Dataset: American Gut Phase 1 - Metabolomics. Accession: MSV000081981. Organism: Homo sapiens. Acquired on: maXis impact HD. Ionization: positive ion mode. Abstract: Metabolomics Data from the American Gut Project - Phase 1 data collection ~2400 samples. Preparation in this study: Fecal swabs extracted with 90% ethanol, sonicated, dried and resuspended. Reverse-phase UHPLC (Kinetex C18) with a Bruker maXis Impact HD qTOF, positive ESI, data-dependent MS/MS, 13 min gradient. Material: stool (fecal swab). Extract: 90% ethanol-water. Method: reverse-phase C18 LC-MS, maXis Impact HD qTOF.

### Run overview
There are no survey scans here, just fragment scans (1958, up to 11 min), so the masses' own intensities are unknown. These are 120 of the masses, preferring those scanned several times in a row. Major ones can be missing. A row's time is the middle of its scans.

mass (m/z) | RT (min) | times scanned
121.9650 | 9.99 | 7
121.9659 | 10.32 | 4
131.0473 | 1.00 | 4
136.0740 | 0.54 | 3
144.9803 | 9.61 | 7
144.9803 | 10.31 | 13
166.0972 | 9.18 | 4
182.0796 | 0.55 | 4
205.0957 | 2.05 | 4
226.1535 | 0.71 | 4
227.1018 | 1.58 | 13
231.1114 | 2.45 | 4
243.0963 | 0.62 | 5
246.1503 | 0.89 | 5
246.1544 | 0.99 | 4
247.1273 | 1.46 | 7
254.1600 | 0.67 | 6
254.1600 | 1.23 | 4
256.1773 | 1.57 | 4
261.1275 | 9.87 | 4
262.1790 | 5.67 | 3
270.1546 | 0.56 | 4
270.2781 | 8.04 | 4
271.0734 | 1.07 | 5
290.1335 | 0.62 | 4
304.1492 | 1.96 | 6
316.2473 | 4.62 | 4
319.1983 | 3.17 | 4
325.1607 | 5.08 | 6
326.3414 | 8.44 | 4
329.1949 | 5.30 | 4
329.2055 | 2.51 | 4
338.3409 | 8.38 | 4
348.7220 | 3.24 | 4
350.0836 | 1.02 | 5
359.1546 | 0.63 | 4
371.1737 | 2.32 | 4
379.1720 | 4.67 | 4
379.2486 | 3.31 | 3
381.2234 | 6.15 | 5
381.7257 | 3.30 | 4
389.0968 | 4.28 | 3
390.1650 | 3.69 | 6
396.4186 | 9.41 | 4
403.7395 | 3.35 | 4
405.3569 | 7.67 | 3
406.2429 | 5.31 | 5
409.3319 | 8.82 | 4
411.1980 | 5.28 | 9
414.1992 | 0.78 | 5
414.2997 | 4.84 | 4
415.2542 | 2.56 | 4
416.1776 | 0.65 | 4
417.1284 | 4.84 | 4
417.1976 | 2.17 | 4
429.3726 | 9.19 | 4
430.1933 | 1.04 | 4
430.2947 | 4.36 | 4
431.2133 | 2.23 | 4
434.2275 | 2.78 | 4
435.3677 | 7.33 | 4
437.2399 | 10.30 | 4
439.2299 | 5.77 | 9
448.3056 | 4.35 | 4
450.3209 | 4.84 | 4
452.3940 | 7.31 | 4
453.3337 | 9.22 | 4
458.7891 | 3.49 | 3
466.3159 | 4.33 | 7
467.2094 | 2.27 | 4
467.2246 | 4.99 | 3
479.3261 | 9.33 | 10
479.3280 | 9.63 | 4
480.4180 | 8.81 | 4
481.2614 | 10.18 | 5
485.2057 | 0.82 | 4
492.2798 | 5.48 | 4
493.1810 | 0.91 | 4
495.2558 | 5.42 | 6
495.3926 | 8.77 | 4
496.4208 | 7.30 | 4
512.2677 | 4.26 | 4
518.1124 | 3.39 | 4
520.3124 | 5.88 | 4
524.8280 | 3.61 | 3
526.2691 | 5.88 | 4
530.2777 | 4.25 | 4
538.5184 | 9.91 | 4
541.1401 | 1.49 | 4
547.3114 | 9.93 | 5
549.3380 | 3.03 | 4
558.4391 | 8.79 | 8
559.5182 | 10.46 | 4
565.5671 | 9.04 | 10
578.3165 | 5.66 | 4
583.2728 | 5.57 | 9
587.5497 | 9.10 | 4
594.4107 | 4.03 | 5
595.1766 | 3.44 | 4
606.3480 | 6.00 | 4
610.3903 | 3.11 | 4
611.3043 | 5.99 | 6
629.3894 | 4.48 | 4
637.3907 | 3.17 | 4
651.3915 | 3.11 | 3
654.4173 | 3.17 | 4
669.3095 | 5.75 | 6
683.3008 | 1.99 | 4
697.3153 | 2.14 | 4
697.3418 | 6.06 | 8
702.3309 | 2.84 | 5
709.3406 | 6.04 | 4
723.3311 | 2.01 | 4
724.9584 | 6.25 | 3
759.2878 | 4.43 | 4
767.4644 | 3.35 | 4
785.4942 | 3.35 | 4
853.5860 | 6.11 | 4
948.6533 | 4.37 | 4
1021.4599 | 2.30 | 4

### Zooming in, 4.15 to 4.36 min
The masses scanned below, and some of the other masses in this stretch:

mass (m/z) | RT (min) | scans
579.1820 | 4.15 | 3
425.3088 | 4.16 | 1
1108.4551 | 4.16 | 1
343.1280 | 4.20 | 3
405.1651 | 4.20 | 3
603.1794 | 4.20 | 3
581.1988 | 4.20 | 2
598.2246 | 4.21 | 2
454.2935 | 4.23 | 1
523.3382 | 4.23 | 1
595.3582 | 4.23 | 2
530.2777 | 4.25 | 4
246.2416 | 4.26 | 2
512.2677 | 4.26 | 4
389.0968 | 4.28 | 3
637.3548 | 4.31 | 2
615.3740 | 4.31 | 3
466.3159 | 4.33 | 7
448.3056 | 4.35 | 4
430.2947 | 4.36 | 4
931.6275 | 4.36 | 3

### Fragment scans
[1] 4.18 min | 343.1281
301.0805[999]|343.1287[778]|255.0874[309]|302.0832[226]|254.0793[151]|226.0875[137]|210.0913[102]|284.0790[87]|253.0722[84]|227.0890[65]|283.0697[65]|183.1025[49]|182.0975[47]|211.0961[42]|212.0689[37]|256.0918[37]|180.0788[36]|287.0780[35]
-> Ion C18H19N2O5+, likely [M+H]+ of C18H18N2O5; structure open. (p = 0.73).
Annotated peaks: 210.0913 = C14H12NO+ loss of C4H7NO4 | 254.0793 = C15H12NO3+ loss of C3H7NO2 | 283.0697 = C15H11N2O4+ loss of C3H8O | 301.0805 = C15H13N2O5+ loss of C3H6 | 343.1287 = C18H19N2O5+ precursor

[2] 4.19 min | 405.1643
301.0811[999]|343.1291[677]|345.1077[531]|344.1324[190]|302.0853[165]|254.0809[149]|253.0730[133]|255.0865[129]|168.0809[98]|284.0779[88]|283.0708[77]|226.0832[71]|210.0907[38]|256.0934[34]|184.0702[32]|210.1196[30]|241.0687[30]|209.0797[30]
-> Ion C20H25N2O7+, likely [M+H]+ of C20H24N2O7; structure open. (p = 0.97). Likely class: Benzene and substituted derivatives.
Chance of each structure for C20H24N2O7 [M+H]+: CC1=C(C(=O)OCCO)C(c2cccc([N+](=O)[O-])c2)C(C(=O)OC(C)C)=C(C)N1, p=0.18 | CCCOC(=O)C1=C(C)NC(C)=C(C(=O)OCCO)C1c1cccc([N+](=O)[O-])c1 (in silico), p=0.03 | other, p=0.79
Annotated peaks: 168.0809 = C12H10N+ | 226.0832 = C14H12NO2+ loss of C6H13NO5 | 254.0809 = C15H12NO3+ loss of C5H13NO4 | 255.0865 = C12H15O6+ loss of C8H10N2O | 301.0811 = C15H13N2O5+ loss of C5H12O2 | 343.1291 = C18H19N2O5+ loss of C2H6O2 | 345.1077 = C17H17N2O6+ loss of C3H8O

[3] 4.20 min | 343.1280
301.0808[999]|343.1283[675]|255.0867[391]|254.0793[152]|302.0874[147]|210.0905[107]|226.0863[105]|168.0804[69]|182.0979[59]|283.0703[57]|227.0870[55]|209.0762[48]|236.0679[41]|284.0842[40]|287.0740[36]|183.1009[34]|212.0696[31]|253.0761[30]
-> Ion C18H19N2O5+, likely [M+H]+ of C18H18N2O5; structure open. (p = 0.74).
Annotated peaks: 168.0804 = C12H10N+ loss of C6H9NO5 | 210.0905 = C14H12NO+ loss of C4H7NO4 | 226.0863 = C14H12NO2+ loss of C4H7NO3 | 236.0679 = C15H10NO2+ loss of C3H9NO3 | 254.0793 = C15H12NO3+ loss of C3H7NO2 | 283.0703 = C15H11N2O4+ loss of C3H8O | 301.0808 = C15H13N2O5+ loss of C3H6 | 343.1283 = C18H19N2O5+ precursor

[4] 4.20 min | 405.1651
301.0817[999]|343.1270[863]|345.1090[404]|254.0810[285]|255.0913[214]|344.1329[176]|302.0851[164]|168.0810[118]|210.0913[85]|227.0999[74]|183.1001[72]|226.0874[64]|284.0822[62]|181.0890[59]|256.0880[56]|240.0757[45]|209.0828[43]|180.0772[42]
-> Ion C20H25N2O7+, likely [M+H]+ of C20H24N2O7; structure open. (p = 0.97). Likely class: Benzene and substituted derivatives.
Chance of each structure for C20H24N2O7 [M+H]+: CC1=C(C(=O)OCCO)C(c2cccc([N+](=O)[O-])c2)C(C(=O)OC(C)C)=C(C)N1, p=0.18 | CCCOC(=O)C1=C(C)NC(C)=C(C(=O)OCCO)C1c1cccc([N+](=O)[O-])c1 (in silico), p=0.03 | other, p=0.79
Annotated peaks: 168.0810 = C12H10N+ | 183.1001 = C10H15O3+ | 210.0913 = C14H12NO+ loss of C6H13NO6 | 227.0999 = C10H15N2O4+ loss of C10H10O3 | 254.0810 = C15H12NO3+ loss of C5H13NO4 | 255.0913 = C18H11N2+ | 301.0817 = C15H13N2O5+ loss of C5H12O2 | 343.1270 = C18H19N2O5+ loss of C2H6O2 | 345.1090 = C17H17N2O6+ loss of C3H8O

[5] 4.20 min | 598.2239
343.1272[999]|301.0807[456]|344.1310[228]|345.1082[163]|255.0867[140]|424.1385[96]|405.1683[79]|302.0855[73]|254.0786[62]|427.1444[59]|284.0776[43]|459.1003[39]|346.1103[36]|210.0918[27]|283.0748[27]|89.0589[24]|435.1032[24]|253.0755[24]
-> Formula candidates: C26H36N3O13+ 0.23; C31H36NO11+ 0.09.

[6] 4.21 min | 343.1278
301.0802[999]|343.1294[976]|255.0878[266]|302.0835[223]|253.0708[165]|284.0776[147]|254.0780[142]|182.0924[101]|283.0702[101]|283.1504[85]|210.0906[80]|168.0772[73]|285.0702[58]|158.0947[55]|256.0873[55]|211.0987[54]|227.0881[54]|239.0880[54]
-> Ion C18H19N2O5+, likely [M+H]+ of C18H18N2O5; structure open. (p = 0.72).
Annotated peaks: 158.0947 = C11H12N+ loss of C7H7NO5 | 210.0906 = C14H12NO+ loss of C4H7NO4 | 227.0881 = C11H15O5+ loss of C7H4N2 | 239.0880 = C12H15O5+ loss of C6H4N2 | 254.0780 = C15H12NO3+ loss of C3H7NO2 | 283.0702 = C15H11N2O4+ loss of C3H8O | 301.0802 = C15H13N2O5+ loss of C3H6 | 343.1294 = C18H19N2O5+ precursor

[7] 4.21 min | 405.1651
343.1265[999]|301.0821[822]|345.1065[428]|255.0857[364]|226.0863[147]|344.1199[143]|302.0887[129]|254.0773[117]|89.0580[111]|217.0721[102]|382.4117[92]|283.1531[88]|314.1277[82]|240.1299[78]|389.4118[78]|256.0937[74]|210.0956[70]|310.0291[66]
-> Ion C20H25N2O7+, likely [M+H]+ of C20H24N2O7; structure open. (p = 0.95). Likely class: Benzene and substituted derivatives.
Chance of each structure for C20H24N2O7 [M+H]+: CC1=C(C(=O)OCCO)C(c2cccc([N+](=O)[O-])c2)C(C(=O)OC(C)C)=C(C)N1, p=0.18 | CCCOC(=O)C1=C(C)NC(C)=C(C(=O)OCCO)C1c1cccc([N+](=O)[O-])c1 (in silico), p=0.03 | other, p=0.79
Annotated peaks: 89.0580 = C4H9O2+ | 210.0956 = C7H16NO6+ loss of C13H9NO | 226.0863 = C14H12NO2+ loss of C6H13NO5 | 254.0773 = C15H12NO3+ loss of C5H13NO4 | 255.0857 = C12H15O6+ loss of C8H10N2O | 256.0937 = C15H14NO3+ loss of C5H11NO4 | 301.0821 = C15H13N2O5+ loss of C5H12O2 | 343.1265 = C18H19N2O5+ loss of C2H6O2 | 345.1065 = C17H17N2O6+ loss of C3H8O

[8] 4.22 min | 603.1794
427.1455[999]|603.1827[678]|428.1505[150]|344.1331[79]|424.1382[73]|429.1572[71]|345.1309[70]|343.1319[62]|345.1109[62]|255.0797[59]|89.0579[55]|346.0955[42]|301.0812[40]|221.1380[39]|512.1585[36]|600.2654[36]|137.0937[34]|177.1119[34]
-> Losses from the precursor: C6H8O6 to 427.1455. Fragments with one fitting formula: 89.0579 C4H9O2+.

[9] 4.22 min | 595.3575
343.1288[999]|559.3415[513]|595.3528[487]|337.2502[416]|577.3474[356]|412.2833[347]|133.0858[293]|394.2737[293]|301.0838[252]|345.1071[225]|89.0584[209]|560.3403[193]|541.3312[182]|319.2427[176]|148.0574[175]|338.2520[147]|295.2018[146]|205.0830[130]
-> Losses from the precursor: H2O to 577.3474. Fragments with one fitting formula: 89.0584 C4H9O2+. Commonly read as 89.0584 (polyethylene glycol unit), though other structures fit.

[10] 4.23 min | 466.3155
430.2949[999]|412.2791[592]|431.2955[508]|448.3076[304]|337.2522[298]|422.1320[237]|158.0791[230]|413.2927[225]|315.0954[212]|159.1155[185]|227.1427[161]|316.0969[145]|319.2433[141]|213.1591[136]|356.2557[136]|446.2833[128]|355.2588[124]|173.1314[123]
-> [M+H]+ of C26H43NO6; a weak lead is glycohyocholic acid, CC(CCC(=O)NCC(=O)O)C1CCC2C3C(O)C(O)C4CC(O)CCC4(C)C3CCC12C or something close to it. (p = 0.54). Likely class: Steroids and steroid derivatives.
Annotated peaks: 158.0791 = C7H12NO3+ | 159.1155 = C12H15+ | 173.1314 = C13H17+ | 227.1427 = C16H19O+ | 355.2588 = C24H35O2+ | 356.2557 = C23H34NO2+ | 412.2791 = C26H38NO3+ loss of 3 H2O | 430.2949 = C26H40NO4+ loss of 2 H2O | 448.3076 = C26H42NO5+ loss of H2O

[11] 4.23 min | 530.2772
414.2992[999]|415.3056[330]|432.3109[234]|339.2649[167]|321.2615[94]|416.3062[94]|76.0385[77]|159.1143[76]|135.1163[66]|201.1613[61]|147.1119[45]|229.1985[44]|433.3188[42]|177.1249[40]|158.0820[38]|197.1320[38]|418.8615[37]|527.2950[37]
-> [M+H]+ of C26H43NO8S; probably glycodeoxycholic acid 3-sulfate, CC(CCC(=O)NCC(=O)O)C1CCC2C3CCC4CC(OS(=O)(=O)O)CCC4(C)C3CC(O)C12C or a near isomer. (p = 0.78). Likely class: Steroids and steroid derivatives.
Chance of each structure for C26H43NO8S [M+H]+: glycodeoxycholic acid 3-sulfate, CC(CCC(=O)NCC(=O)O)C1CCC2C3CCC4CC(OS(=O)(=O)O)CCC4(C)C3CC(O)C12C, p=0.36 | CC(CCC(=O)NCC(=O)O)C1CCC2C3C(O)CC4CC(OS(=O)(=O)O)CCC4(C)C3CCC12C, p=0.08 | glycochenodeoxycholic acid 7-sulfate, CC(CCC(=O)NCC(=O)O)C1CCC2C3C(OS(=O)(=O)O)CC4CC(O)CCC4(C)C3CCC12C, p=0.05 | other, p=0.51
Annotated peaks: 76.0385 = C2H6NO2+ | 135.1163 = C10H15+ | 159.1143 = C12H15+ | 177.1249 = C12H17O+ | 201.1613 = C15H21+ | 229.1985 = C14H29S+ | 339.2649 = C24H35O+ | 414.2992 = C23H44NO3S+ loss of C3O5 | 415.3056 = C23H43O6+ loss of C3HNO2S | 432.3109 = C26H42NO4+ loss of H2O4S

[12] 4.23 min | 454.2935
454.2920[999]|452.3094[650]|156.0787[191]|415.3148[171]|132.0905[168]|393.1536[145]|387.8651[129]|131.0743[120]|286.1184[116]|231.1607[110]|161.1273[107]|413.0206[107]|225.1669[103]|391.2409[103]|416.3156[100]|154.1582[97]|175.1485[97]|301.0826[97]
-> The ion is C26H41NNaO4+. This ion alone may not settle the call.

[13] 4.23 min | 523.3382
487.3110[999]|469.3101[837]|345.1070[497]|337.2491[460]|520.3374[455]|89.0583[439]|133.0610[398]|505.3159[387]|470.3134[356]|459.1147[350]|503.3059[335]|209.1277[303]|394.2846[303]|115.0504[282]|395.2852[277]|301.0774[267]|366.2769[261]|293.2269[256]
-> Tentative composition C28H47N2O7+. (p = 0.57). Likely class: Steroids and steroid derivatives.
Annotated peaks: 115.0504 = C4H7N2O2+ | 133.0610 = C4H9N2O3+ | 209.1277 = C11H17N2O2+ | 293.2269 = C15H33O5+ | 337.2491 = C19H33N2O3+ loss of C9H14O4 | 366.2769 = C25H36NO+ | 395.2852 = C22H39N2O4+ loss of C6H8O3 | 469.3101 = C26H45O7+ loss of C2H2N2 | 487.3110 = C28H43N2O5+ loss of 2 H2O

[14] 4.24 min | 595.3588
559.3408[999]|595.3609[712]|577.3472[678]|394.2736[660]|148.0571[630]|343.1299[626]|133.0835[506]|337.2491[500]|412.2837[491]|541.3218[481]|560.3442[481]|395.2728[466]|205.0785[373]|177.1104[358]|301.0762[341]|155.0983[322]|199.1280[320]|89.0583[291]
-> Losses from the precursor: H2O to 577.3472, 3 H2O to 541.3218. Fragments with one fitting formula: 89.0583 C4H9O2+. Commonly read as 89.0583 (polyethylene glycol unit), though other structures fit.

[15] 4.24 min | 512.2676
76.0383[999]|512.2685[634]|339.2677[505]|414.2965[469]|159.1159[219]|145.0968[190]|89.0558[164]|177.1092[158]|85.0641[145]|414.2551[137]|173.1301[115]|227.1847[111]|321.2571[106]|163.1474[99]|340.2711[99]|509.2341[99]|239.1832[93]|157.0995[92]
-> Tentative composition C26H42NO7S+. This scan alone may not settle the call. (p = 0.84).
Chance of each structure: CC(CCC(=O)NCC(=O)O)C1CCC2C3CC=C4CC(OS(=O)(=O)O)CCC4(C)C3CCC12C as [M+H]+, p=0.07 | CC(CCC(=O)NCC(=O)O)C1CCC2C3C(O)CC4CC(OS(=O)(=O)O)CCC4(C)C3CCC12C as [M+H-H2O]+, p=0.04 | glycodeoxycholic acid 3-sulfate, CC(CCC(=O)NCC(=O)O)C1CCC2C3CCC4CC(OS(=O)(=O)O)CCC4(C)C3CC(O)C12C as [M+H-H2O]+, p=0.03 | other, p=0.86
Annotated peaks: 76.0383 = C2H6NO2+ | 85.0641 = C5H9O+ | 157.0995 = C12H13+ | 159.1159 = C12H15+ | 163.1474 = C12H19+ | 173.1301 = C13H17+ | 239.1832 = C15H27S+ | 414.2965 = C26H40NO3+ loss of H2O4S | 512.2685 = C26H42NO7S+ precursor

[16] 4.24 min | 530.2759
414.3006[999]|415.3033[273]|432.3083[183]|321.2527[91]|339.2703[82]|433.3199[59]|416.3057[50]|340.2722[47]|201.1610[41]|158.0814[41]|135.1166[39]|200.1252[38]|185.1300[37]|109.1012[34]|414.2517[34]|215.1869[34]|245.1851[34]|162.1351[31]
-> [M+H]+ of C26H43NO8S; probably glycodeoxycholic acid 3-sulfate, CC(CCC(=O)NCC(=O)O)C1CCC2C3CCC4CC(OS(=O)(=O)O)CCC4(C)C3CC(O)C12C or a near isomer. (p = 0.78). Likely class: Steroids and steroid derivatives.
Chance of each structure for C26H43NO8S [M+H]+: glycodeoxycholic acid 3-sulfate, CC(CCC(=O)NCC(=O)O)C1CCC2C3CCC4CC(OS(=O)(=O)O)CCC4(C)C3CC(O)C12C, p=0.36 | CC(CCC(=O)NCC(=O)O)C1CCC2C3C(O)CC4CC(OS(=O)(=O)O)CCC4(C)C3CCC12C, p=0.08 | glycochenodeoxycholic acid 7-sulfate, CC(CCC(=O)NCC(=O)O)C1CCC2C3C(OS(=O)(=O)O)CC4CC(O)CCC4(C)C3CCC12C, p=0.05 | other, p=0.51
Annotated peaks: 158.0814 = C7H12NO3+ | 201.1610 = C15H21+ | 321.2527 = C24H33+ | 339.2703 = C21H39OS+ loss of C5H5NO7 | 414.3006 = C23H44NO3S+ loss of C3O5 | 432.3083 = C26H42NO4+ loss of H2O4S

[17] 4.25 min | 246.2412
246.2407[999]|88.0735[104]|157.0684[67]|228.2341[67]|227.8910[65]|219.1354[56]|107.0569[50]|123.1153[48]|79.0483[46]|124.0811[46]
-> Tentative composition C14H32NO2+.

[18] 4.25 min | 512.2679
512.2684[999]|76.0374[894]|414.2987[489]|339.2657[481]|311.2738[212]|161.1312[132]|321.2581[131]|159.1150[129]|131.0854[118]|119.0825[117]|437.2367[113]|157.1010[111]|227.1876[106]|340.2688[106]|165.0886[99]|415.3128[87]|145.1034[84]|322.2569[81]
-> Ion C26H42NO7S+, likely [M+H]+ of C26H41NO7S; structure open. (p = 0.75). Likely class: Steroids and steroid derivatives.
Chance of each structure: CC(CCC(=O)NCC(=O)O)C1CCC2C3CC=C4CC(OS(=O)(=O)O)CCC4(C)C3CCC12C as [M+H]+, p=0.40 | CC(CCC(=O)NCC(=O)O)C1CCC2C3C(O)CC4CC(OS(=O)(=O)O)CCC4(C)C3CCC12C as [M+H-H2O]+, p=0.07 | other, p=0.53
Annotated peaks: 76.0374 = C2H6NO2+ | 131.0854 = C10H11+ | 145.1034 = C8H17S+ | 157.1010 = C12H13+ | 159.1150 = C12H15+ | 161.1312 = C12H17+ | 165.0886 = C10H13O2+ | 414.2987 = C26H40NO3+ loss of H2O4S | 512.2684 = C26H42NO7S+ precursor

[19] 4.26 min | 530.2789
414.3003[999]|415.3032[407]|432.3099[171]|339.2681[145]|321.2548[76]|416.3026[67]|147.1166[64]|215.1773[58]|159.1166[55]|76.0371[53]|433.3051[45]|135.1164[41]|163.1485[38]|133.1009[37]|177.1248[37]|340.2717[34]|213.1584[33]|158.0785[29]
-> [M+H]+ of C26H43NO8S; probably glycodeoxycholic acid 3-sulfate, CC(CCC(=O)NCC(=O)O)C1CCC2C3CCC4CC(OS(=O)(=O)O)CCC4(C)C3CC(O)C12C or a near isomer. (p = 0.79). Likely class: Steroids and steroid derivatives.
Chance of each structure for C26H43NO8S [M+H]+: glycodeoxycholic acid 3-sulfate, CC(CCC(=O)NCC(=O)O)C1CCC2C3CCC4CC(OS(=O)(=O)O)CCC4(C)C3CC(O)C12C, p=0.37 | CC(CCC(=O)NCC(=O)O)C1CCC2C3C(O)CC4CC(OS(=O)(=O)O)CCC4(C)C3CCC12C, p=0.08 | glycochenodeoxycholic acid 7-sulfate, CC(CCC(=O)NCC(=O)O)C1CCC2C3C(OS(=O)(=O)O)CC4CC(O)CCC4(C)C3CCC12C, p=0.05 | other, p=0.50
Annotated peaks: 76.0371 = C2H6NO2+ | 135.1164 = C10H15+ | 147.1166 = C11H15+ | 159.1166 = C12H15+ | 215.1773 = C16H23+ | 321.2548 = C24H33+ | 414.3003 = C23H44NO3S+ loss of C3O5 | 432.3099 = C26H42NO4+ loss of H2O4S

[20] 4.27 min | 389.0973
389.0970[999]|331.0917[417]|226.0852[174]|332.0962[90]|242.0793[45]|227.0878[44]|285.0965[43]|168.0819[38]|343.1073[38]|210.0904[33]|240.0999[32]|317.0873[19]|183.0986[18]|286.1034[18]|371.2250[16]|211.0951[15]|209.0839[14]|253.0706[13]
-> Formula candidates: C19H21N2O3S2+ 0.17.

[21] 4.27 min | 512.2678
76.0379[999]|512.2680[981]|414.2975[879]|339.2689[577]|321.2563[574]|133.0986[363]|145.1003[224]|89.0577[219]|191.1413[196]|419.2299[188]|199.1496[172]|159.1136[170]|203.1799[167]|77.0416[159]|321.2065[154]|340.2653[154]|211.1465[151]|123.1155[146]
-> Tentative composition C26H42NO7S+. (p = 0.57). Likely class: Steroids and steroid derivatives.
Chance of each structure: CC(CCC(=O)NCC(=O)O)C1CCC2C3CC=C4CC(OS(=O)(=O)O)CCC4(C)C3CCC12C as [M+H]+, p=0.19 | CC(CCC(=O)NCC(=O)O)C1CCC2C3C(O)CC4CC(OS(=O)(=O)O)CCC4(C)C3CCC12C as [M+H-H2O]+, p=0.06 | other, p=0.75
Annotated peaks: 76.0379 = C2H6NO2+ | 123.1155 = C9H15+ | 133.0986 = C10H13+ | 145.1003 = C11H13+ | 191.1413 = C13H19O+ | 199.1496 = C12H23S+ | 211.1465 = C16H19+ | 340.2653 = C20H38NOS+ loss of C6H4O6 | 414.2975 = C26H40NO3+ loss of H2O4S | 512.2680 = C26H42NO7S+ precursor

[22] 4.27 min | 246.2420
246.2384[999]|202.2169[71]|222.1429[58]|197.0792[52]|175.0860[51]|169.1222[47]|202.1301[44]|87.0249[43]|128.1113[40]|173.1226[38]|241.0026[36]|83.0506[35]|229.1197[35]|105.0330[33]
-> Tentative composition C14H32NO2+. This scan alone may not settle the call.

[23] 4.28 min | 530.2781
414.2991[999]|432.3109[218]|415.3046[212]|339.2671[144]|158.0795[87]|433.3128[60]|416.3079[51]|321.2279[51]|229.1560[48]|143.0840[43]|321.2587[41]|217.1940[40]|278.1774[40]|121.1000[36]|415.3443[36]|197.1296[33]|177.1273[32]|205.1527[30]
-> [M+H]+ of C26H43NO8S; probably glycodeoxycholic acid 3-sulfate, CC(CCC(=O)NCC(=O)O)C1CCC2C3CCC4CC(OS(=O)(=O)O)CCC4(C)C3CC(O)C12C or a near isomer. (p = 0.77). Likely class: Steroids and steroid derivatives.
Chance of each structure for C26H43NO8S [M+H]+: glycodeoxycholic acid 3-sulfate, CC(CCC(=O)NCC(=O)O)C1CCC2C3CCC4CC(OS(=O)(=O)O)CCC4(C)C3CC(O)C12C, p=0.36 | CC(CCC(=O)NCC(=O)O)C1CCC2C3C(O)CC4CC(OS(=O)(=O)O)CCC4(C)C3CCC12C, p=0.08 | glycochenodeoxycholic acid 7-sulfate, CC(CCC(=O)NCC(=O)O)C1CCC2C3C(OS(=O)(=O)O)CC4CC(O)CCC4(C)C3CCC12C, p=0.05 | other, p=0.51
Annotated peaks: 143.0840 = C11H11+ | 158.0795 = C7H12NO3+ | 217.1940 = C16H25+ | 229.1560 = C16H21O+ | 278.1774 = C13H28NO3S+ | 414.2991 = C23H44NO3S+ loss of C3O5 | 432.3109 = C26H42NO4+ loss of H2O4S

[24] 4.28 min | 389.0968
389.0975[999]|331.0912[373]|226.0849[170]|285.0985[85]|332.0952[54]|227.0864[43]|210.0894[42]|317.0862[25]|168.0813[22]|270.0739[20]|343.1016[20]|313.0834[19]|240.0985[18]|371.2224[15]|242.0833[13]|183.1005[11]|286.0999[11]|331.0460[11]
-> Formula candidates: C18H17N2O8+ 0.29; C19H21N2O3S2+ 0.08.

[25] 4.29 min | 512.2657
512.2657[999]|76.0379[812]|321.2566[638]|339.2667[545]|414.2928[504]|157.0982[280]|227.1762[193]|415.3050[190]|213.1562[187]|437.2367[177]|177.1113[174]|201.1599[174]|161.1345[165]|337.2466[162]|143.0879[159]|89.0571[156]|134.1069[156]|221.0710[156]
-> Tentative composition C26H42NO7S+. This scan alone may not settle the call. (p = 0.84).
Chance of each structure: CC(CCC(=O)NCC(=O)O)C1CCC2C3CC=C4CC(OS(=O)(=O)O)CCC4(C)C3CCC12C as [M+H]+, p=0.07 | CC(CCC(=O)NCC(=O)O)C1CCC2C3C(O)CC4CC(OS(=O)(=O)O)CCC4(C)C3CCC12C as [M+H-H2O]+, p=0.04 | glycodeoxycholic acid 3-sulfate, CC(CCC(=O)NCC(=O)O)C1CCC2C3CCC4CC(OS(=O)(=O)O)CCC4(C)C3CC(O)C12C as [M+H-H2O]+, p=0.03 | other, p=0.86
Annotated peaks: 76.0379 = C2H6NO2+ | 143.0879 = C8H15S+ | 157.0982 = C12H13+ | 161.1345 = C9H21S+ | 227.1762 = C17H23+ | 337.2466 = C24H33O+ | 512.2657 = C26H42NO7S+ precursor

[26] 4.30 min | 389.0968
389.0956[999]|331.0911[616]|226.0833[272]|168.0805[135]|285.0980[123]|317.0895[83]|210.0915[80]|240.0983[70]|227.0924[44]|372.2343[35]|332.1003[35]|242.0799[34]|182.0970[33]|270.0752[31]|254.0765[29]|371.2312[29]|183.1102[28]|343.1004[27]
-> Formula candidates: C18H17N2O8+ 0.19.

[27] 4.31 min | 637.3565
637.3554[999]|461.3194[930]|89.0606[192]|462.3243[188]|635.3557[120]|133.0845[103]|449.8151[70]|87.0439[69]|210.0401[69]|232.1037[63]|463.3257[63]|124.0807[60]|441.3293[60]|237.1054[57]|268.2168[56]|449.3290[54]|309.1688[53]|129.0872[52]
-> Ion C32H54NaO11+, likely [M+Na]+ of C32H54O11; structure open. This scan alone may not settle the call. (p = 0.72).
Annotated peaks: 87.0439 = C4H7O2+ | 89.0606 = C4H9O2+ | 133.0845 = C6H13O3+ | 237.1054 = C11H18NaO4+ | 309.1688 = C17H25O5+ | 461.3194 = C26H46NaO5+ loss of C6H8O6 | 637.3554 = C32H54NaO11+ precursor

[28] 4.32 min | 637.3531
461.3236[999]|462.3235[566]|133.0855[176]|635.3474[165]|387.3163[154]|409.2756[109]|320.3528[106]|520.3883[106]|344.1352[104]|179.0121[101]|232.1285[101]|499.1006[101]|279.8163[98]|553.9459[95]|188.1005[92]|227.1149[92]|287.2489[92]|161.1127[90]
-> Ion C32H54NaO11+, likely [M+Na]+ of C32H54O11; structure open. This scan alone may not settle the call. (p = 0.72).
Annotated peaks: 133.0855 = C6H13O3+ | 387.3163 = C24H44NaO2+ | 409.2756 = C20H41O8+

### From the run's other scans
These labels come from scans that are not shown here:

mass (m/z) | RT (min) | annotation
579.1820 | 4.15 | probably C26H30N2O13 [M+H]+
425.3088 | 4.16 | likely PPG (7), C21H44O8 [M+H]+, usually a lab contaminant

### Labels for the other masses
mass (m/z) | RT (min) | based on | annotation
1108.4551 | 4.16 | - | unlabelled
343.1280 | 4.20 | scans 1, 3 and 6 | probably C18H18N2O5 [M+H]+
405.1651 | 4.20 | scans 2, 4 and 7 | probably C20H24N2O7 [M+H]+
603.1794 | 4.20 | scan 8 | unlabelled
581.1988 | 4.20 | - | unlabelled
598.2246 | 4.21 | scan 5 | unlabelled
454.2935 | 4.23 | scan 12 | probably C26H41NNaO4+
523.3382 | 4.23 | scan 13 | tentatively C28H47N2O7+
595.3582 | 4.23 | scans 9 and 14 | unlabelled
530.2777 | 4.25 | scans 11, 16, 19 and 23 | likely glycodeoxycholic acid 3-sulfate or an isomer, C26H43NO8S [M+H]+
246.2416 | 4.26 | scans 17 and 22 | tentatively C14H32NO2+
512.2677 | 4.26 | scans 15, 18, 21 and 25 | probably C26H41NO7S [M+H]+
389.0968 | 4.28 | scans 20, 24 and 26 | unlabelled
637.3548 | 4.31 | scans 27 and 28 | probably C32H54O11 [M+Na]+
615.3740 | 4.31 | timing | probably [M+H]+ of the molecule that gives 637.3548 (C32H54O11)
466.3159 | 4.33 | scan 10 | tentatively glycohyocholic acid or an isomer, C26H43NO6 [M+H]+
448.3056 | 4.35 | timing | probably [M+H-H2O]+ of the molecule that gives 466.3159 (tentatively glycohyocholic acid or an isomer)
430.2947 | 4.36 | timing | probably [M+H-2H2O]+ of the molecule that gives 466.3159 (tentatively glycohyocholic acid or an isomer)
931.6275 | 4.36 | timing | probably [2M+H]+ of the molecule that gives 466.3159 (tentatively glycohyocholic acid or an isomer)

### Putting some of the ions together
- At 4.31 min, 2 masses probably come from one molecule, C32H54O11: 637.3548 [M+Na]+ and 615.3740 [M+H]+.
- At 4.33 min, 4 masses probably come from one molecule, tentatively glycohyocholic acid or an isomer (C26H43NO6): 466.3159 [M+H]+, 448.3056 [M+H-H2O]+, 430.2947 [M+H-2H2O]+ and 931.6275 [2M+H]+.